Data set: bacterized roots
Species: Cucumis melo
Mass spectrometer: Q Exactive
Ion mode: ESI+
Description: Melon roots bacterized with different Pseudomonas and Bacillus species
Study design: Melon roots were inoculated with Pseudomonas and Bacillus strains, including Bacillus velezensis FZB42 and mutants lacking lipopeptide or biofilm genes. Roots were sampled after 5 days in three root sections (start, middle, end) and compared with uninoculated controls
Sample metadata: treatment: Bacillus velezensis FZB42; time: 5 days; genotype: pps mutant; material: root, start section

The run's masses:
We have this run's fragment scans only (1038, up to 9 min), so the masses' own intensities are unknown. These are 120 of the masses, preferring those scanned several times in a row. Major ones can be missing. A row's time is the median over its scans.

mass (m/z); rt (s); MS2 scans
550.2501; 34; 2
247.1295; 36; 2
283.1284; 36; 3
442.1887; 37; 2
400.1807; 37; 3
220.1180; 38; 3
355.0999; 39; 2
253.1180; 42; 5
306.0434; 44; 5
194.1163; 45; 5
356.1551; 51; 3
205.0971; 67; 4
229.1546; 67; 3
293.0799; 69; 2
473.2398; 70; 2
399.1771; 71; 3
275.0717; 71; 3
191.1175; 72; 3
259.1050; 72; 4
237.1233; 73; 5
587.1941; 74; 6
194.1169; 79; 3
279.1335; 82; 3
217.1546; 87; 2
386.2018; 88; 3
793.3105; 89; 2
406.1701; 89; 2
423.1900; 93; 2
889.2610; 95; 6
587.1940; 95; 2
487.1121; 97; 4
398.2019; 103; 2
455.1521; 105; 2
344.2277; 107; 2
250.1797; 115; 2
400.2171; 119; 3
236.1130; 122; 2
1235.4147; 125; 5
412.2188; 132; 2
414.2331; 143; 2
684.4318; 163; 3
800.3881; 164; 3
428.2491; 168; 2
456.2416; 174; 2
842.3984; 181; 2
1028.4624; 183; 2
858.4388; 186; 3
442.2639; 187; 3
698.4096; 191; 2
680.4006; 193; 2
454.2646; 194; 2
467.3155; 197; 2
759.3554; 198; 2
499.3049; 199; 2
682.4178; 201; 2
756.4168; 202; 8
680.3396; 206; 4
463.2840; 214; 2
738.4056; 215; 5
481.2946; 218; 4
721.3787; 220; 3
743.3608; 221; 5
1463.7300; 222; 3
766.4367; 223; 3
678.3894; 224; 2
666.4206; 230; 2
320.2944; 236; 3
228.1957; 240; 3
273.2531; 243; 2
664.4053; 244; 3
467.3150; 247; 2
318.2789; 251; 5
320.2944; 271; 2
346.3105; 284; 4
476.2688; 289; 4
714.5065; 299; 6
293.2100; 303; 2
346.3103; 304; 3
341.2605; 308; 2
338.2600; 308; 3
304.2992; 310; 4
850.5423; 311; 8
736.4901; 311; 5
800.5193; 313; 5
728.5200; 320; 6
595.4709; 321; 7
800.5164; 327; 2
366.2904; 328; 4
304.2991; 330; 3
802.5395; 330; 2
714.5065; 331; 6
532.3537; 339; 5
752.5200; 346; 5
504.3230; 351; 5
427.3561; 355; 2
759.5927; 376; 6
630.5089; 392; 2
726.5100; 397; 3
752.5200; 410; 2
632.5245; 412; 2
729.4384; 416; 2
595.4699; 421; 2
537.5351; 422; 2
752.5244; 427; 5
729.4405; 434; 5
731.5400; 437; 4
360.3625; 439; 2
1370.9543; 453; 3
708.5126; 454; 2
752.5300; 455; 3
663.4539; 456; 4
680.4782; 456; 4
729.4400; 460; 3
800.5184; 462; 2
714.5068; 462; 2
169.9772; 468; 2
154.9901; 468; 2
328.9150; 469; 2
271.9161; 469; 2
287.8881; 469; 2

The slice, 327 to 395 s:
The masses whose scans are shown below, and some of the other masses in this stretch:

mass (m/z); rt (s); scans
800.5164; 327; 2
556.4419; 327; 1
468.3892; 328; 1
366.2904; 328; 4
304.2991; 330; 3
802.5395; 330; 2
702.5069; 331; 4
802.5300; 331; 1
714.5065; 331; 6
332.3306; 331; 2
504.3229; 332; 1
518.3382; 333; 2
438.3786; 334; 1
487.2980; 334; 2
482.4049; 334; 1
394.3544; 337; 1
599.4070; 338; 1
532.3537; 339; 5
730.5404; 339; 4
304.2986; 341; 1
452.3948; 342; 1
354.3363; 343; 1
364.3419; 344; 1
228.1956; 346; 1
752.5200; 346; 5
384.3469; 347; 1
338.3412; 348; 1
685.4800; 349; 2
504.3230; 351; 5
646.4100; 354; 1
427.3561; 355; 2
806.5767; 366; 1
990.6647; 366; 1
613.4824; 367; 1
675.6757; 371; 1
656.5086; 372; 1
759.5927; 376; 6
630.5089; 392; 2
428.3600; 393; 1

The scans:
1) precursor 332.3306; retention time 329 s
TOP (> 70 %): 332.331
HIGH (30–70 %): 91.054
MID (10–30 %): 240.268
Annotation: [M]+ of C23H42N; probably Benzyl-dimethyl-tetradecylammonium, CCCCCCCCCCCCCC[N+](C)(C)Cc1ccccc1 or a near isomer. Likely class: Benzene and substituted derivatives.
Peaks: m/z 91.054 C7H7+ | m/z 240.268 C16H34N+ loss of C7H8 | m/z 332.331 C23H42N+ precursor

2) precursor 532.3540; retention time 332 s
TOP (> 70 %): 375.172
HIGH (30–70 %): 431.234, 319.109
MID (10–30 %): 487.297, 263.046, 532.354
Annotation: Ranked ion formulas (unconfirmed): C31H51NO4P+ 0.34. Mass differences fit C2H7N to 487.297.

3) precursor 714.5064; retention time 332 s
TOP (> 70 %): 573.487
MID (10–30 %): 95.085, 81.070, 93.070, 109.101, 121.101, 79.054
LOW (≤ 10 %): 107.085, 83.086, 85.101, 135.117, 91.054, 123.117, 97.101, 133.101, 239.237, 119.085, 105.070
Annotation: Level 3: PE 34:3 | C39H72NO8P | [M+H]+.
Peaks: m/z 79.054 C6H7+ | m/z 81.070 C6H9+ | m/z 83.086 C6H11+ | m/z 85.101 C6H13+ | m/z 91.054 C7H7+ | m/z 93.070 C7H9+ | m/z 95.085 C7H11+ | m/z 97.101 C7H13+ | m/z 107.085 C8H11+ | m/z 109.101 C8H13+ | m/z 119.085 C9H11+ | m/z 121.101 C9H13+ | m/z 123.117 C9H15+ | m/z 133.101 C10H13+ | m/z 135.117 C10H15+ | m/z 239.237 C16H31O+ | m/z 573.487 C37H65O4+

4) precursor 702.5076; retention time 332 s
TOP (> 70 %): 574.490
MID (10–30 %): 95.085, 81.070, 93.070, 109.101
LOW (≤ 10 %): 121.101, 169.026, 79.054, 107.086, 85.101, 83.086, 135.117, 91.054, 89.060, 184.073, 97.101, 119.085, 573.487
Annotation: Ion formula C38H73NO8P+; adduct and structure open. This scan alone may not settle the call.

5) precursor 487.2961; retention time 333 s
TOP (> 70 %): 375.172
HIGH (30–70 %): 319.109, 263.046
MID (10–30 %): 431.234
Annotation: [M+H]+ of C29H43O4P; best candidate, uncertain: CC(C)(C)c1cc2c(c(C(C)(C)C)c1)OP(=O)(O)Oc1c(cc(C(C)(C)C)cc1C(C)(C)C)C2. Likely class: Organic phosphoric acids and derivatives.
Chance of each structure for C29H43O4P [M+H]+: CC(C)(C)c1cc2c(c(C(C)(C)C)c1)OP(=O)(O)Oc1c(cc(C(C)(C)C)cc1C(C)(C)C)C2 0.54 | CC(C)(C)c1ccc2c(C(C)(C)C)c1Cc1c(C(C)(C)C)ccc(c1C(C)(C)C)OP(=O)(O)O2 0.04 | COP1(=O)Oc2c(cc(C(C)(C)C)cc2C(C)(C)C)-c2cc(C(C)(C)C)cc(C(C)(C)C)c2O1 0.04 | CC(C)(C)c1cc2c(c(C(C)(C)C)c1)Cc1c(cc(C(C)(C)C)cc1C(C)(C)C)OP(=O)(O)O2 0.04 | none of these 0.34
Peaks: m/z 263.046 C13H12O4P+ | m/z 319.109 C17H20O4P+ | m/z 375.172 C21H28O4P+ | m/z 431.234 C25H36O4P+ loss of C4H8

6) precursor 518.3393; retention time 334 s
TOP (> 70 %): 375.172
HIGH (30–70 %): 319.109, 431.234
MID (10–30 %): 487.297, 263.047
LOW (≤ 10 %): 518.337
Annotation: Ranked ion formulas (unconfirmed): C30H49NO4P+ 0.38. Mass differences fit CH5N to 487.297.

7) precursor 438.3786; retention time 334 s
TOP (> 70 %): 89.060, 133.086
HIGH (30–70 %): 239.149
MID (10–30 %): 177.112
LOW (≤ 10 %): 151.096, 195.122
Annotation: Likely formula C23H48O6 ([M+NH4]+, ion C23H52NO6+). Likely class: Organooxygen compounds.
Chance of each structure for C23H48O6 [M+NH4]+: 2-[2-[2-[2-(2-tridecoxyethoxy)ethoxy]ethoxy]ethoxy]ethanol, CCCCCCCCCCCCCOCCOCCOCCOCCOCCO 0.20 | CCCCCCCCCCCC(C)OCCOCCOCCOCCOCCO (in silico) 0.11 | none of these 0.69
Peaks: m/z 151.096 C6H15O4+ | m/z 195.122 C8H19O5+ | m/z 239.149 C10H23O6+

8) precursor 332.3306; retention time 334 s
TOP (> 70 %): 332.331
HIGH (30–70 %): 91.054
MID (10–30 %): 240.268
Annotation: [M]+ of C23H42N; probably Benzyl-dimethyl-tetradecylammonium, CCCCCCCCCCCCCC[N+](C)(C)Cc1ccccc1 or a near isomer. Likely class: Benzene and substituted derivatives.
Peaks: m/z 91.054 C7H7+ | m/z 240.268 C16H34N+ loss of C7H8 | m/z 332.331 C23H42N+ precursor

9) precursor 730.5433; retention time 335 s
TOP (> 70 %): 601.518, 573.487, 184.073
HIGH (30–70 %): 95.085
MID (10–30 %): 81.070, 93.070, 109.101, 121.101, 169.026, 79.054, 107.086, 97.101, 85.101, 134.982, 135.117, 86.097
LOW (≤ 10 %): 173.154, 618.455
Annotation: Low-mass fragments fit 173.154 C10H21O2+, 135.117 C10H15+, 121.101 C9H13+, 109.101 C8H13+, 107.086 C8H11+, 97.101 C7H13+, 95.085 C7H11+, 93.070 C7H9+, 86.097 C5H12N+, 85.101 C6H13+, 81.070 C6H9+, 79.054 C6H7+.

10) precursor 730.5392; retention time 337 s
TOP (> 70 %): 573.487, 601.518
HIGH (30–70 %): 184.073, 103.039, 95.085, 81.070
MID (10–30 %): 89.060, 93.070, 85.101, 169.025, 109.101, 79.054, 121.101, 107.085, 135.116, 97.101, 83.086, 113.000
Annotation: Ion formula C40H77NO8P+; adduct and structure open. Likely class: Glycerophospholipids.
Peaks: m/z 79.054 C6H7+ | m/z 81.070 C6H9+ | m/z 83.086 C6H11+ | m/z 85.101 C6H13+ | m/z 93.070 C7H9+ | m/z 95.085 C7H11+ | m/z 97.101 C7H13+ | m/z 103.039 C4H7O3+ | m/z 107.085 C8H11+ | m/z 109.101 C8H13+ | m/z 113.000 CH6O4P+ | m/z 121.101 C9H13+ | m/z 135.116 C10H15+ | m/z 169.025 C4H10O5P+ | m/z 184.073 C5H15NO4P+ | m/z 573.487 C37H65O4+ | m/z 601.518 C39H69O4+

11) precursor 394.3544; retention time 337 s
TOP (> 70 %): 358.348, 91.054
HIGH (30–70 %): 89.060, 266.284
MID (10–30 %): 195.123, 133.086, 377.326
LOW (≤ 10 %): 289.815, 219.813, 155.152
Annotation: Ion formula probably C21H48NO5+. This scan alone may not settle the call.
Peaks: m/z 91.054 C7H7+ | m/z 195.123 C8H19O5+ | m/z 266.284 C18H36N+ | m/z 377.326 C21H45O5+ loss of NH3

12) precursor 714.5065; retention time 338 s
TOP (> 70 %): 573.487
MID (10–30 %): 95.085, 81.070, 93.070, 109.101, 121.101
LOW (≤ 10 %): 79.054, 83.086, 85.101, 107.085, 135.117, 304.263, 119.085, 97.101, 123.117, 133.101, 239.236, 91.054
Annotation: Fragments are those of a phosphatidylethanolamine. Mass fits PE 34:3, C39H72NO8P, as [M+H]+.
Peaks: m/z 79.054 C6H7+ | m/z 81.070 C6H9+ | m/z 83.086 C6H11+ | m/z 85.101 C6H13+ | m/z 93.070 C7H9+ | m/z 95.085 C7H11+ | m/z 97.101 C7H13+ | m/z 107.085 C8H11+ | m/z 109.101 C8H13+ | m/z 119.085 C9H11+ | m/z 121.101 C9H13+ | m/z 123.117 C9H15+ | m/z 135.117 C10H15+ | m/z 304.263 C20H34NO+ | m/z 573.487 C37H65O4+

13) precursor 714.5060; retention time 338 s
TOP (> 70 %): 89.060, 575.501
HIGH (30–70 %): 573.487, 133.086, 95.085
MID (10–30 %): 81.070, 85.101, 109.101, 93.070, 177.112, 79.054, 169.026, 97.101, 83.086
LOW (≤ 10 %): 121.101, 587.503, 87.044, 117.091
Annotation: Fragments are those of a phosphatidylethanolamine. Mass fits PE 34:3, C39H72NO8P, as [M+H]+.
Peaks: m/z 79.054 C6H7+ | m/z 81.070 C6H9+ | m/z 83.086 C6H11+ | m/z 85.101 C6H13+ | m/z 87.044 C4H7O2+ | m/z 93.070 C7H9+ | m/z 95.085 C7H11+ | m/z 97.101 C7H13+ | m/z 109.101 C8H13+ | m/z 117.091 C6H13O2+ | m/z 121.101 C9H13+ | m/z 169.026 C4H10O5P+ | m/z 573.487 C37H65O4+ | m/z 575.501 C37H67O4+ | m/z 587.503 C38H67O4+

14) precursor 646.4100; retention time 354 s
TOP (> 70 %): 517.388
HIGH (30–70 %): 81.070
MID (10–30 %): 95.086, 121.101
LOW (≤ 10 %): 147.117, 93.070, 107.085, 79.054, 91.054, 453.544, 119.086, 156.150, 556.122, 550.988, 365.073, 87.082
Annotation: Ranked ion formulas (unconfirmed): C40H56NO6+ 0.58. Under C40H56NO6+: assigned product ions: 147.117 C11H15+, 121.101 C9H13+, 119.086 C9H11+, 107.085 C8H11+, 95.086 C7H11+, 93.070 C7H9+, 91.054 C7H7+, 81.070 C6H9+, 79.054 C6H7+.

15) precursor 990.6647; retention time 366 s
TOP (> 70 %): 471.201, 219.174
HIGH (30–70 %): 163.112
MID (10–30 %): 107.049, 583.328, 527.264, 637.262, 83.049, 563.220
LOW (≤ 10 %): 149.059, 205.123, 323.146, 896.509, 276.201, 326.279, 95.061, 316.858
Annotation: Low-mass fragments fit 163.112 C11H15O+, 107.049 C7H7O+, 83.049 C5H7O+.

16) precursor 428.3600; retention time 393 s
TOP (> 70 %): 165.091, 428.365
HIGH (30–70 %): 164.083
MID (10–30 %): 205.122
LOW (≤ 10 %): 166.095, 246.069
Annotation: No annotation.

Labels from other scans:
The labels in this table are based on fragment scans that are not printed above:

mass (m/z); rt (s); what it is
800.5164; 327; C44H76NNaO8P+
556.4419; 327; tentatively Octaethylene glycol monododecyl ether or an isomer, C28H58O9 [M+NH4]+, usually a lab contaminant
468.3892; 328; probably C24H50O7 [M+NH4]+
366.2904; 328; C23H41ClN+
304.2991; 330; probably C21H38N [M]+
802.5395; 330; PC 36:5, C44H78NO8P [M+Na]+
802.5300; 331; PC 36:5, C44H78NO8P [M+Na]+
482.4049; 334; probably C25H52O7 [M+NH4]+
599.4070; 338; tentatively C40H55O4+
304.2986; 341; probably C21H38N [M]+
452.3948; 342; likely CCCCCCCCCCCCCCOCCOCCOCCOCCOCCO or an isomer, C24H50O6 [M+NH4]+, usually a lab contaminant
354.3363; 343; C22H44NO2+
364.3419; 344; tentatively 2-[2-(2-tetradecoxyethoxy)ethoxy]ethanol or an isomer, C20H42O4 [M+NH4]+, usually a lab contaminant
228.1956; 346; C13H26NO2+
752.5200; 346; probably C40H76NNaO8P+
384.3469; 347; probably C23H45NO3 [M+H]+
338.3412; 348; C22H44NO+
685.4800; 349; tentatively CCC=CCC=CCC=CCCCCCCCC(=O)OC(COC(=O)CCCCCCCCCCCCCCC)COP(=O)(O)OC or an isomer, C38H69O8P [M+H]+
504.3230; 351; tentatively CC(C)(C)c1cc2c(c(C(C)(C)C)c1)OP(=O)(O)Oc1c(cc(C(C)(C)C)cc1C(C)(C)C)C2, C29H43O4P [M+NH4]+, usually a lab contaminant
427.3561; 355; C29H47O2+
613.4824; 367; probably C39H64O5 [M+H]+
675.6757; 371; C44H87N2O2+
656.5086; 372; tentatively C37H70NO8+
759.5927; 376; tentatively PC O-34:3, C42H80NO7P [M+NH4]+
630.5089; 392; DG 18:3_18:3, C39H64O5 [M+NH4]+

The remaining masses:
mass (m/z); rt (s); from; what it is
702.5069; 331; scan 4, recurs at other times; probably C38H73NO8P+ (perhaps background, or a peak's tail)
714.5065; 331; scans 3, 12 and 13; PE 34:3, C39H72NO8P [M+H]+
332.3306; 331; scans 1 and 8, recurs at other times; likely Benzyl-dimethyl-tetradecylammonium or an isomer, C23H42N [M]+, usually a lab contaminant (perhaps background, or a peak's tail)
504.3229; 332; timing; probably [M+NH4]+ of the molecule that gives 487.2980 (C29H43O4P), usually a lab contaminant
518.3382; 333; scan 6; unlabelled
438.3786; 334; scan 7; probably C23H48O6 [M+NH4]+
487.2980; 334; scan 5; tentatively CC(C)(C)c1cc2c(c(C(C)(C)C)c1)OP(=O)(O)Oc1c(cc(C(C)(C)C)cc1C(C)(C)C)C2, C29H43O4P [M+H]+, usually a lab contaminant
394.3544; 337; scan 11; tentatively C21H48NO5+
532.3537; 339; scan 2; unlabelled
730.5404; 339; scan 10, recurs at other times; C40H77NO8P+ (perhaps background, or a peak's tail)
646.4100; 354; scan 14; unlabelled
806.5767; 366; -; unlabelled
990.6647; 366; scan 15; unlabelled
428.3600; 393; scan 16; unlabelled

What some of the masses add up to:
- At 334 s, 2 masses probably come from one molecule, tentatively CC(C)(C)c1cc2c(c(C(C)(C)C)c1)OP(=O)(O)Oc1c(cc(C(C)(C)C)cc1C(C)(C)C)C2 (C29H43O4P), usually a lab contaminant: 487.2980 [M+H]+ and 504.3229 [M+NH4]+.